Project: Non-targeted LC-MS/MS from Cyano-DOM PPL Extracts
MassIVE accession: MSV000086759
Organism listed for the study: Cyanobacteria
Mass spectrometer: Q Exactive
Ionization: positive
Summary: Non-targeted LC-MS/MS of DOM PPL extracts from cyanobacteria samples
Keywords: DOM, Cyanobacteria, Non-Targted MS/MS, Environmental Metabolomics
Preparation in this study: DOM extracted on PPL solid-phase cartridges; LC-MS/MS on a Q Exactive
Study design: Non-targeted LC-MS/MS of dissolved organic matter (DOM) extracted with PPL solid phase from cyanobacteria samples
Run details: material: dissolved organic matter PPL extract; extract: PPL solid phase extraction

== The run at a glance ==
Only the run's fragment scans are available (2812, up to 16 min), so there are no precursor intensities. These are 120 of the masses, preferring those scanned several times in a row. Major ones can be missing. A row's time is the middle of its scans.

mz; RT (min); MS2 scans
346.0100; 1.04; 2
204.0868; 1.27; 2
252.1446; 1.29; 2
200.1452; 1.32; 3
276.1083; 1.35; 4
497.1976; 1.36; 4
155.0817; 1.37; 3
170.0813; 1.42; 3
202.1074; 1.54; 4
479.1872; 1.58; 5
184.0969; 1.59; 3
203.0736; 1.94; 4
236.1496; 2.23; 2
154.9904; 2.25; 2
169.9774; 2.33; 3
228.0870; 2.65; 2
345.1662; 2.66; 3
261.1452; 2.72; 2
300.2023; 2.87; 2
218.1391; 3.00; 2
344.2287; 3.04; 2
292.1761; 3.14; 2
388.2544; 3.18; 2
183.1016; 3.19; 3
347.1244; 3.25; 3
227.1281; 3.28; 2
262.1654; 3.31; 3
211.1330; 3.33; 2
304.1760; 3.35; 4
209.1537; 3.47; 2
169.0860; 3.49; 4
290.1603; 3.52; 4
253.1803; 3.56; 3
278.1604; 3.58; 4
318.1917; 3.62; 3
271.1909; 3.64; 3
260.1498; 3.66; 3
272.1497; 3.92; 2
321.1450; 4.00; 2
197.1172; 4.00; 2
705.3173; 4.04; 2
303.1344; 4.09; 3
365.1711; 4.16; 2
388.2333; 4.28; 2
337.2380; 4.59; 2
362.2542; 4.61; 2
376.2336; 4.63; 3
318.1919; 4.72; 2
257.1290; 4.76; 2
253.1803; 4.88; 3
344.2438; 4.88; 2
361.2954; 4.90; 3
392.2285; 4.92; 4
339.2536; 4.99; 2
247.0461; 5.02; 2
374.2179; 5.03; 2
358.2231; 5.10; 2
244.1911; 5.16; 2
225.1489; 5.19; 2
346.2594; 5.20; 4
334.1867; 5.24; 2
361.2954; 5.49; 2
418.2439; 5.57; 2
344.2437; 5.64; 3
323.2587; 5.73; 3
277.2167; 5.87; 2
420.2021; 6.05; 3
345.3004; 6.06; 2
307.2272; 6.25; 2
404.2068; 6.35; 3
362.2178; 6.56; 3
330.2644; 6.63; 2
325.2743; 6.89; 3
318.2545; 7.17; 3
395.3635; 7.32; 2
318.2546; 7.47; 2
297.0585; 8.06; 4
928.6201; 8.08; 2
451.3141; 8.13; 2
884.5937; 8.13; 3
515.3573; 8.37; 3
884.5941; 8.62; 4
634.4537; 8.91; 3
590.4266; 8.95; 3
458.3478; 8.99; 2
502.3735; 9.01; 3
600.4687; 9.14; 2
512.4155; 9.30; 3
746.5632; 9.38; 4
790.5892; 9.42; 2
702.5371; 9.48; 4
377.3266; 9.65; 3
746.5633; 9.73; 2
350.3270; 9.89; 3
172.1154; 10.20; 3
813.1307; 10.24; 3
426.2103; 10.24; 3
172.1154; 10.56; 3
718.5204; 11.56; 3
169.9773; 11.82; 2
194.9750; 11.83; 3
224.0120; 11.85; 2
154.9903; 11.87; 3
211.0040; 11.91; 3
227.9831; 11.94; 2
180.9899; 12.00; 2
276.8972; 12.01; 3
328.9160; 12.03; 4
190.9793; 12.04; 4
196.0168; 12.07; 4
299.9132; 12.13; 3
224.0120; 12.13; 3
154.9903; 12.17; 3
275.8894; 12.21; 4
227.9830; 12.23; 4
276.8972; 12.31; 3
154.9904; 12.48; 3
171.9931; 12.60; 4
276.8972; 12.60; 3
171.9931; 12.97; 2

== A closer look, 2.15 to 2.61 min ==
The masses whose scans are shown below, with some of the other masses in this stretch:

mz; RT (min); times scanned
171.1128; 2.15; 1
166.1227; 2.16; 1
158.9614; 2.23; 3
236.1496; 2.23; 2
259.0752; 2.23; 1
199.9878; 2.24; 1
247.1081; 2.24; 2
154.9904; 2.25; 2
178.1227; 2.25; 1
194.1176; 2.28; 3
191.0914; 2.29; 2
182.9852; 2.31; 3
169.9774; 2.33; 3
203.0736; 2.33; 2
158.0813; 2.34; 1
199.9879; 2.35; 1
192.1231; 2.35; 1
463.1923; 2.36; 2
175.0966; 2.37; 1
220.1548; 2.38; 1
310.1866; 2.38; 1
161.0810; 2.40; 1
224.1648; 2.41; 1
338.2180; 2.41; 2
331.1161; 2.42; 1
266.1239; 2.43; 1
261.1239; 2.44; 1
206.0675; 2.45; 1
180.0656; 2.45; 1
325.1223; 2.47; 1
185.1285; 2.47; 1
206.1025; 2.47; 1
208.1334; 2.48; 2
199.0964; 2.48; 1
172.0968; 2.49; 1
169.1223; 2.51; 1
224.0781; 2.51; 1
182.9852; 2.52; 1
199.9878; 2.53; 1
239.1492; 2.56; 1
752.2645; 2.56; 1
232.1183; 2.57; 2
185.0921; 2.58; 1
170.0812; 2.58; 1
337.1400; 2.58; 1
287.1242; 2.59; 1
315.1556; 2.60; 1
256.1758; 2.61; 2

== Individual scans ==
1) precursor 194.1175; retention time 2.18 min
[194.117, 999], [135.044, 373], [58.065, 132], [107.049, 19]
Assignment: [M]+ of C11H16NO2; a weak lead is (4-carboxyphenyl)methyl-trimethylazanium, C[N+](C)(C)Cc1ccc(C(=O)O)cc1 or something close to it. (p = 0.52).
Assigned peaks:
  58.065 C3H8N+
  107.049 C7H7O+ (C4H9NO lost)
  135.044 C8H7O2+ (C3H9N lost)
  194.117 precursor
Ranked candidates for C11H16NO2 [M]+:
  (4-carboxyphenyl)methyl-trimethylazanium, C[N+](C)(C)Cc1ccc(C(=O)O)cc1, p=0.35
  (3-carboxyphenyl)methyl-trimethylazanium, C[N+](C)(C)Cc1cccc(C(=O)O)c1, p=0.06
  not listed, p=0.59

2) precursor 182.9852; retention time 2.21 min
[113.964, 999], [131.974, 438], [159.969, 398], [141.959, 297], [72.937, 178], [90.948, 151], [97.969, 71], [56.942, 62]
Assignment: Likely inorganic or metal-containing ion. (p = 0.80)

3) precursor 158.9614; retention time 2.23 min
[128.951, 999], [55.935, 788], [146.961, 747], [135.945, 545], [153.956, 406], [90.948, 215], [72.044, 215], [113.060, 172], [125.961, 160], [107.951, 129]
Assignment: Likely salt cluster ion. (p = 0.80)

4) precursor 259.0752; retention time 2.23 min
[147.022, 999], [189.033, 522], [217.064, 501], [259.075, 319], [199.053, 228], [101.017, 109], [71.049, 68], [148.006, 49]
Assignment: C10H15N2O4S+; most likely C10H14N2O4S as [M+H]+. No structure assigned. (p = 0.73). Likely class: Carboxylic acids and derivatives.
Assigned peaks:
  71.049 C4H7O+
  101.017 C3H5N2S+
  147.022 C4H7N2O2S+
  148.006 C4H6NO3S+
  189.033 C6H9N2O3S+ (C4H6O lost)
  199.053 C8H11N2O2S+ (C2H4O2 lost)
  217.064 C8H13N2O3S+ (C2H2O lost)
  259.075 precursor

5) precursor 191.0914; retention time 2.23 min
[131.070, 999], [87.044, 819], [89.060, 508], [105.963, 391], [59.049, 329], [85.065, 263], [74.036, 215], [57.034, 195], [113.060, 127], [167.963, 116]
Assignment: Composition C8H15O5+; not identified further. (p = 0.99).
Assigned peaks:
  57.034 C3H5O+
  59.049 C3H7O+
  85.065 C5H9O+
  87.044 C4H7O2+
  89.060 C4H9O2+
  113.060 C6H9O2+ (C2H6O3 lost)
  131.070 C6H11O3+ (C2H4O2 lost)

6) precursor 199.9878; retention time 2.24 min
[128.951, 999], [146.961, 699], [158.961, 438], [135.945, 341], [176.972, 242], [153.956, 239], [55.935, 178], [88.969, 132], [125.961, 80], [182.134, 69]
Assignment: Likely inorganic or metal-containing ion. (p = 0.80)

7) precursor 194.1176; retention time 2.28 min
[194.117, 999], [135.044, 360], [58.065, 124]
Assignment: [M]+ of C11H16NO2; a weak lead is (4-carboxyphenyl)methyl-trimethylazanium, C[N+](C)(C)Cc1ccc(C(=O)O)cc1 or something close to it. (p = 0.52).
Assigned peaks:
  58.065 C3H8N+
  135.044 C8H7O2+ (C3H9N lost)
  194.117 precursor
Ranked candidates for C11H16NO2 [M]+:
  (4-carboxyphenyl)methyl-trimethylazanium, C[N+](C)(C)Cc1ccc(C(=O)O)cc1, p=0.35
  (3-carboxyphenyl)methyl-trimethylazanium, C[N+](C)(C)Cc1cccc(C(=O)O)c1, p=0.06
  not listed, p=0.59

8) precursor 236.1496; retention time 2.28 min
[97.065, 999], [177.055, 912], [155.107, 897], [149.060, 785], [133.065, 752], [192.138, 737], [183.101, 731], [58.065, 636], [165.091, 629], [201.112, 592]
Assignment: Tentative composition C10H22NO5+. (p = 0.59).
Assigned peaks:
  58.065 C3H8N+
  97.065 C6H9O+
  133.065 C9H9O+
  155.107 C9H15O2+
  165.091 C10H13O2+
  183.101 C10H15O3+ (2 H2O + NH3 lost)
  201.112 C10H17O4+ (H2O + NH3 lost)

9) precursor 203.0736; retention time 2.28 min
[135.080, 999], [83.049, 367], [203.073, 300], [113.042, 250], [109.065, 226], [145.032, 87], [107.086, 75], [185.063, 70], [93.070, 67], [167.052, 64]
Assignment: Formula candidates: C9H15O3S+, score 0.90. If C9H15O3S+: assigned product ions: 185.063 C9H13O2S+, 167.052 C9H11OS+, 145.032 C6H9O2S+, 135.080 C9H11O+, 113.042 C6H9S+, 109.065 C7H9O+, 107.086 C8H11+, 93.070 C7H9+, 83.049 C5H7O+.

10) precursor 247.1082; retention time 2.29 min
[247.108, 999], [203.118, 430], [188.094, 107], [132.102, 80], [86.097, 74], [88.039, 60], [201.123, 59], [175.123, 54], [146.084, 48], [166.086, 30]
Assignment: C13H15N2O3+; most likely C13H14N2O3 as [M+H]+. No structure assigned. (p = 0.91).
Assigned peaks:
  88.039 C3H6NO2+
  146.084 C9H10N2+•
  166.086 C9H12NO2+ (C4H3NO lost)
  175.123 C11H15N2+ (C2O3 lost)
  188.094 C11H12N2O+•
  203.118 C12H15N2O+ (CO2 lost)
  247.108 precursor
Ranked candidates for C13H14N2O3 [M+H]+:
  CCC1(O)C(=O)OCc2cn3cc(C)nc3cc21 (in silico), p=0.19
  not listed, p=0.81

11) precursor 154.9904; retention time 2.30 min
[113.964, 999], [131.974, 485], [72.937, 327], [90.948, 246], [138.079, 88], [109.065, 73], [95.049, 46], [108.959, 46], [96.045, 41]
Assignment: Likely inorganic or metal-containing ion. (p = 0.80)

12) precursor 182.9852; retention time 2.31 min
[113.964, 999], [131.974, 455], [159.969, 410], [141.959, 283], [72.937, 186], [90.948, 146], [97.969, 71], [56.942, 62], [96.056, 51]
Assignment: Likely inorganic or metal-containing ion. (p = 0.80)

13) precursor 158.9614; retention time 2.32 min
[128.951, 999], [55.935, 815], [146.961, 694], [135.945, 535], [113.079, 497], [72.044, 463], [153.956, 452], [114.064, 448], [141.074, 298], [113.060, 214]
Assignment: Likely salt cluster ion. (p = 0.80)

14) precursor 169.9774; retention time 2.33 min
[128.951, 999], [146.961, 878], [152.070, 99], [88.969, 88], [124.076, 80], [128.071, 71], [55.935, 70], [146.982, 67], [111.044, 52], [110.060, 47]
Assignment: Likely inorganic or metal-containing ion. (p = 0.80)

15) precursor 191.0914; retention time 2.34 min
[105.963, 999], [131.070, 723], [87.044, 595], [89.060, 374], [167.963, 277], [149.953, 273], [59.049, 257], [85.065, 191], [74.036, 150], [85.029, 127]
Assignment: Composition C8H15O5+; not identified further. (p = 0.99).
Assigned peaks:
  59.049 C3H7O+
  85.029 C4H5O2+
  85.065 C5H9O+
  87.044 C4H7O2+
  89.060 C4H9O2+
  131.070 C6H11O3+ (C2H4O2 lost)

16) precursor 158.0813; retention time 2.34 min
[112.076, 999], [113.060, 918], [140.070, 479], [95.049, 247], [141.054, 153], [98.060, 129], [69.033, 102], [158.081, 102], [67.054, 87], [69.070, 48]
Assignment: Composition C7H12NO3+; not identified further. (p = 1.00).
Assigned peaks:
  67.054 C5H7+ (C2H5NO3 lost)
  69.033 C4H5O+ (C3H7NO2 lost)
  69.070 C5H9+ (C2H3NO3 lost)
  95.049 C6H7O+ (CH5NO2 lost)
  98.060 C5H8NO+ (C2H4O2 lost)
  112.076 C6H10NO+ (CH2O2 lost)
  113.060 C6H9O2+ (CH3NO lost)
  140.070 C7H10NO2+ (H2O lost)
  141.054 C7H9O3+ (NH3 lost)
  158.081 precursor

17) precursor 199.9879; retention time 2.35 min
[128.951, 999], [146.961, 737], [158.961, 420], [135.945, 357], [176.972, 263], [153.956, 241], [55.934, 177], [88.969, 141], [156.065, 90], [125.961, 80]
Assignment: Likely inorganic or metal-containing ion. (p = 0.80)

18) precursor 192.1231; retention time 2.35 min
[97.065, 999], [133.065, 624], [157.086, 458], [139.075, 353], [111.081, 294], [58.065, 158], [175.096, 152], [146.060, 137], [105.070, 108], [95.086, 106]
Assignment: C8H18NO4+; most likely C8H14O4 as [M+NH4]+. No structure assigned. (p = 0.94).
Assigned peaks:
  95.086 C7H11+
  97.065 C6H9O+
  111.081 C7H11O+
  139.075 C8H11O2+ (2 H2O + NH3 lost)
  157.086 C8H13O3+ (H2O + NH3 lost)
  175.096 C8H15O4+ (NH3 lost)

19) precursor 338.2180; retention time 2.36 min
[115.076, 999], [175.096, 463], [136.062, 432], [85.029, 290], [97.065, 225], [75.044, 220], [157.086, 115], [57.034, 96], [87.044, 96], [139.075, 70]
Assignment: Tentative composition C15H32NO7+. This scan alone may not settle the call. (p = 0.76).
Assigned peaks:
  57.034 C3H5O+
  75.044 C3H7O2+
  85.029 C4H5O2+
  87.044 C4H7O2+
  97.065 C6H9O+
  115.076 C6H11O2+
  139.075 C8H11O2+
  157.086 C8H13O3+
  175.096 C8H15O4+

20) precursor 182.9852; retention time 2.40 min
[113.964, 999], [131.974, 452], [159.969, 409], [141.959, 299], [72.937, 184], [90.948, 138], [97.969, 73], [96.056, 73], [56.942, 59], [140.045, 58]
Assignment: Likely inorganic or metal-containing ion. (p = 0.80)

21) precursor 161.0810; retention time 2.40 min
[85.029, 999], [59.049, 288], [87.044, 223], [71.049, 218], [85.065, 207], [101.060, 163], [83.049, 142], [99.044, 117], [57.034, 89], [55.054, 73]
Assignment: Composition C7H13O4+; not identified further. (p = 1.00).
Assigned peaks:
  55.054 C4H7+
  57.034 C3H5O+
  59.049 C3H7O+
  71.049 C4H7O+ (C3H6O3 lost)
  83.049 C5H7O+ (C2H6O3 lost)
  85.029 C4H5O2+ (C3H8O2 lost)
  85.065 C5H9O+ (C2H4O3 lost)
  87.044 C4H7O2+ (C3H6O2 lost)
  99.044 C5H7O2+ (C2H6O2 lost)
  101.060 C5H9O2+ (C2H4O2 lost)

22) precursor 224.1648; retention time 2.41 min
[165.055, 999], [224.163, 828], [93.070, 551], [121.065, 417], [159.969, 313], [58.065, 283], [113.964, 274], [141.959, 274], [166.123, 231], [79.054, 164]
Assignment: Tentative composition C13H22NO2+. This ion alone may not settle the call. (p = 0.86).
Assigned peaks:
  58.065 C3H8N+
  79.054 C6H7+
  93.070 C7H9+
  121.065 C8H9O+
  166.123 C10H16NO+ (C3H6O lost)
  224.163 precursor

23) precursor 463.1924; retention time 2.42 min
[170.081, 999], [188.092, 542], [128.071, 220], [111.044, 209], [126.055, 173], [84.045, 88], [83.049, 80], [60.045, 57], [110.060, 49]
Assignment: Tentative composition C19H31N2O11+. (p = 0.89).
Assigned peaks:
  60.045 C2H6NO+
  83.049 C5H7O+
  84.045 C4H6NO+
  110.060 C6H8NO+
  111.044 C6H7O2+
  126.055 C6H8NO2+
  128.071 C6H10NO2+
  170.081 C8H12NO3+
  188.092 C8H14NO4+

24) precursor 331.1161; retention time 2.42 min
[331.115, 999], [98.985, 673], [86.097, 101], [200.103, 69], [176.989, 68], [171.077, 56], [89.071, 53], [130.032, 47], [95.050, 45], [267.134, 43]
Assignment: By mass alone: 171.077 C7H11N2O3+, 89.071 C3H9N2O+, 86.097 C5H12N+.

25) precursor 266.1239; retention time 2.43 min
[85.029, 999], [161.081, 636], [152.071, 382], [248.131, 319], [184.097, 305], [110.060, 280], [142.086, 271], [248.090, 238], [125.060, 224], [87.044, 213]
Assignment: Composition C10H20NO7+; not identified further. (p = 0.96).
Assigned peaks:
  85.029 C4H5O2+
  87.044 C4H7O2+
  125.060 C7H9O2+
  152.071 C8H10NO2+
  161.081 C7H13O4+
  184.097 C9H14NO3+

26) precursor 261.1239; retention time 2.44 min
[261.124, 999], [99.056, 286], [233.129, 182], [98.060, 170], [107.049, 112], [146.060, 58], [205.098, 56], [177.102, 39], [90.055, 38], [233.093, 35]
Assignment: Composition C14H17N2O3+; not identified further. (p = 0.99). Likely class: Carboxylic acids and derivatives.
Assigned peaks:
  90.055 C3H8NO2+
  98.060 C5H8NO+
  99.056 C4H7N2O+
  107.049 C7H7O+
  146.060 C9H8NO+
  177.102 C10H13N2O+ (C4H4O2 lost)
  205.098 C11H13N2O2+ (C3H4O lost)
  233.093 C12H13N2O3+ (C2H4 lost)
  233.129 C13H17N2O2+ (CO lost)
  261.124 precursor

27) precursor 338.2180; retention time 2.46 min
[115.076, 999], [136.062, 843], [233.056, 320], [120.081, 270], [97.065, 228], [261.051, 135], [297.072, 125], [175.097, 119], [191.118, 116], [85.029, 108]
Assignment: Tentative composition C15H32NO7+. This scan alone may not settle the call. (p = 0.79).
Assigned peaks:
  85.029 C4H5O2+
  97.065 C6H9O+
  115.076 C6H11O2+
  120.081 C8H10N+
  175.097 C8H15O4+
Ranked candidates for C15H28O7 [M+NH4]+:
  1,3-bis[(2,2-dimethyl-1,3-dioxolan-4-yl)methoxy]propan-2-ol, CC1(C)OCC(COCC(O)COCC2COC(C)(C)O2)O1, p=0.07
  1,3-bis[(2,2-dimethyl-1,3-dioxan-5-yl)oxy]propan-2-ol, CC1(C)OCC(OCC(O)COC2COC(C)(C)OC2)CO1, p=0.06
  COCC(=O)CCCOCCOCCOCCOCC(C)=O, p=0.03
  not listed, p=0.84

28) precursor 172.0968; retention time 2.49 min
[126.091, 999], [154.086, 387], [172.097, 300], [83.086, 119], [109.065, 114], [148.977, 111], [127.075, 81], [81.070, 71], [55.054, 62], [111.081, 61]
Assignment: Composition C8H14NO3+; not identified further. (p = 0.99).
Assigned peaks:
  55.054 C4H7+
  81.070 C6H9+ (C2H5NO3 lost)
  83.086 C6H11+ (C2H3NO3 lost)
  109.065 C7H9O+ (CH5NO2 lost)
  111.081 C7H11O+ (CH3NO2 lost)
  126.091 C7H12NO+ (CH2O2 lost)
  127.075 C7H11O2+ (CH3NO lost)
  154.086 C8H12NO2+ (H2O lost)
  172.097 precursor

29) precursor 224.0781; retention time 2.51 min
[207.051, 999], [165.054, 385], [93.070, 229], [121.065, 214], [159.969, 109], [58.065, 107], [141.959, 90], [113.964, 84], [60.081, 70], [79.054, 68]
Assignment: Tentative composition C8H10N5O3+. This ion alone may not settle the call. (p = 0.70).
Assigned peaks:
  207.051 C8H7N4O3+ (NH3 lost)

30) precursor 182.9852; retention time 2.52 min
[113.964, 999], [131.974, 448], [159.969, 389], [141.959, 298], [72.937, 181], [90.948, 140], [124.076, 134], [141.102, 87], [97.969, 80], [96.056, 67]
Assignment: Likely inorganic or metal-containing ion. (p = 0.80)

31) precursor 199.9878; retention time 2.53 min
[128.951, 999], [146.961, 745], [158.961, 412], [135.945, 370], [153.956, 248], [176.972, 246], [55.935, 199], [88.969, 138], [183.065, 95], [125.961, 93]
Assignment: Likely inorganic or metal-containing ion. (p = 0.80)

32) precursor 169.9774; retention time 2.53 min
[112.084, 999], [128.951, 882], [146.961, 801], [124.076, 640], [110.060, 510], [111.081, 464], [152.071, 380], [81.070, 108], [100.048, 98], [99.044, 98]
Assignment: Reads as iron adduct ion (FeC4H6N2O2+). (p = 0.73)

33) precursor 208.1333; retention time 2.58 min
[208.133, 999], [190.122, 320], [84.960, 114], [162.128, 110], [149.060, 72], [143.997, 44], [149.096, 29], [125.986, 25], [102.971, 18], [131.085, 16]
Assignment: Composition C12H18NO2+; not identified further. This scan alone may not settle the call. (p = 0.95).
Assigned peaks:
  131.085 C10H11+ (C2H7NO2 lost)
  149.060 C9H9O2+ (C3H9N lost)
  149.096 C10H13O+ (C2H5NO lost)
  162.128 C11H16N+ (CH2O2 lost)
  190.122 C12H16NO+ (H2O lost)
  208.133 precursor

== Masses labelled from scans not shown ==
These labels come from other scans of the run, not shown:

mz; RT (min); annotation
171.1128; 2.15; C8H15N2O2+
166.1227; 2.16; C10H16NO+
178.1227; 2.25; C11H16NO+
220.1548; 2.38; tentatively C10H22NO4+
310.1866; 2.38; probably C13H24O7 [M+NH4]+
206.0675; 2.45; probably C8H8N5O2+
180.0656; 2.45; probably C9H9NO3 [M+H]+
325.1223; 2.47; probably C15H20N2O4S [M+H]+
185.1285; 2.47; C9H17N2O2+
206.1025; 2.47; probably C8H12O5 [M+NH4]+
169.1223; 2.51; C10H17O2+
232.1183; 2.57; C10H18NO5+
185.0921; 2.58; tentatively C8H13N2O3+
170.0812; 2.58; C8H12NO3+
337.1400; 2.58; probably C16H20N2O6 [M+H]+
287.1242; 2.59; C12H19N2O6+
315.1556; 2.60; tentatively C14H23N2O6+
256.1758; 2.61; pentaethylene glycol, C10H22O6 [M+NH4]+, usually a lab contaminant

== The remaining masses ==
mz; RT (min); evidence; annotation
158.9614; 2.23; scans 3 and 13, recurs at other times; probably a salt cluster ion (perhaps background, or a peak's tail)
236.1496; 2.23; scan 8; tentatively C10H22NO5+
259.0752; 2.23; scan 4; probably C10H14N2O4S [M+H]+
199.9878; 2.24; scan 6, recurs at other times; probably an inorganic or metal-containing ion (perhaps background, or a peak's tail)
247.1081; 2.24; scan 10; probably C13H14N2O3 [M+H]+
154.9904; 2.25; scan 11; probably an inorganic or metal-containing ion
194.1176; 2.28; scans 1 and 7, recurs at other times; tentatively (4-carboxyphenyl)methyl-trimethylazanium or an isomer, C11H16NO2 [M]+, usually a lab contaminant (perhaps background, or a peak's tail)
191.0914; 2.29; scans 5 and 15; C8H15O5+
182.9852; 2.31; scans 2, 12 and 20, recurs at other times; probably an inorganic or metal-containing ion (perhaps background, or a peak's tail)
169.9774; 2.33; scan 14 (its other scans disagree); probably an inorganic or metal-containing ion
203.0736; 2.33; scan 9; unlabelled
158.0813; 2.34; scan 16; C7H12NO3+
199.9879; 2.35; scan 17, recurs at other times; probably an inorganic or metal-containing ion (perhaps background, or a peak's tail)
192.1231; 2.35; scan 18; probably C8H14O4 [M+NH4]+
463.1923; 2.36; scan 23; tentatively C19H31N2O11+
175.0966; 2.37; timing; probably [M+H]+ of the molecule that gives 192.1231 (C8H14O4)
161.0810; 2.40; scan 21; C7H13O4+
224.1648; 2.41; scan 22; tentatively C13H22NO2+
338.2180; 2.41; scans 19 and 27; tentatively C15H32NO7+
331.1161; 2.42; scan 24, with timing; probably [M+K]+ of the molecule that gives 310.1866 (C13H24O7)
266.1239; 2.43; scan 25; C10H20NO7+
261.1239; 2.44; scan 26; C14H17N2O3+
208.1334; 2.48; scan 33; probably C12H18NO2+
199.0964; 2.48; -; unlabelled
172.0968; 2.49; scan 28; C8H14NO3+
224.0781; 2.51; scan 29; tentatively C8H10N5O3+
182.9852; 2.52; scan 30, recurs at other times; probably an inorganic or metal-containing ion (perhaps background, or a peak's tail)
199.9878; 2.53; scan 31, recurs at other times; probably an inorganic or metal-containing ion (perhaps background, or a peak's tail)
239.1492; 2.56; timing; probably [M+H]+ of the molecule that gives 256.1758 (pentaethylene glycol), usually a lab contaminant
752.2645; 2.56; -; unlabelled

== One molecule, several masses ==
- At 2.35 min, 2 masses probably come from one molecule, C8H14O4: 192.1231 [M+NH4]+ and 175.0966 [M+H]+.
- At 2.38 min, 2 masses probably come from one molecule, C13H24O7: 310.1866 [M+NH4]+ and 331.1161 [M+K]+.
- At 2.61 min, 2 masses probably come from one molecule, pentaethylene glycol (C10H22O6), usually a lab contaminant: 256.1758 [M+NH4]+ and 239.1492 [M+H]+.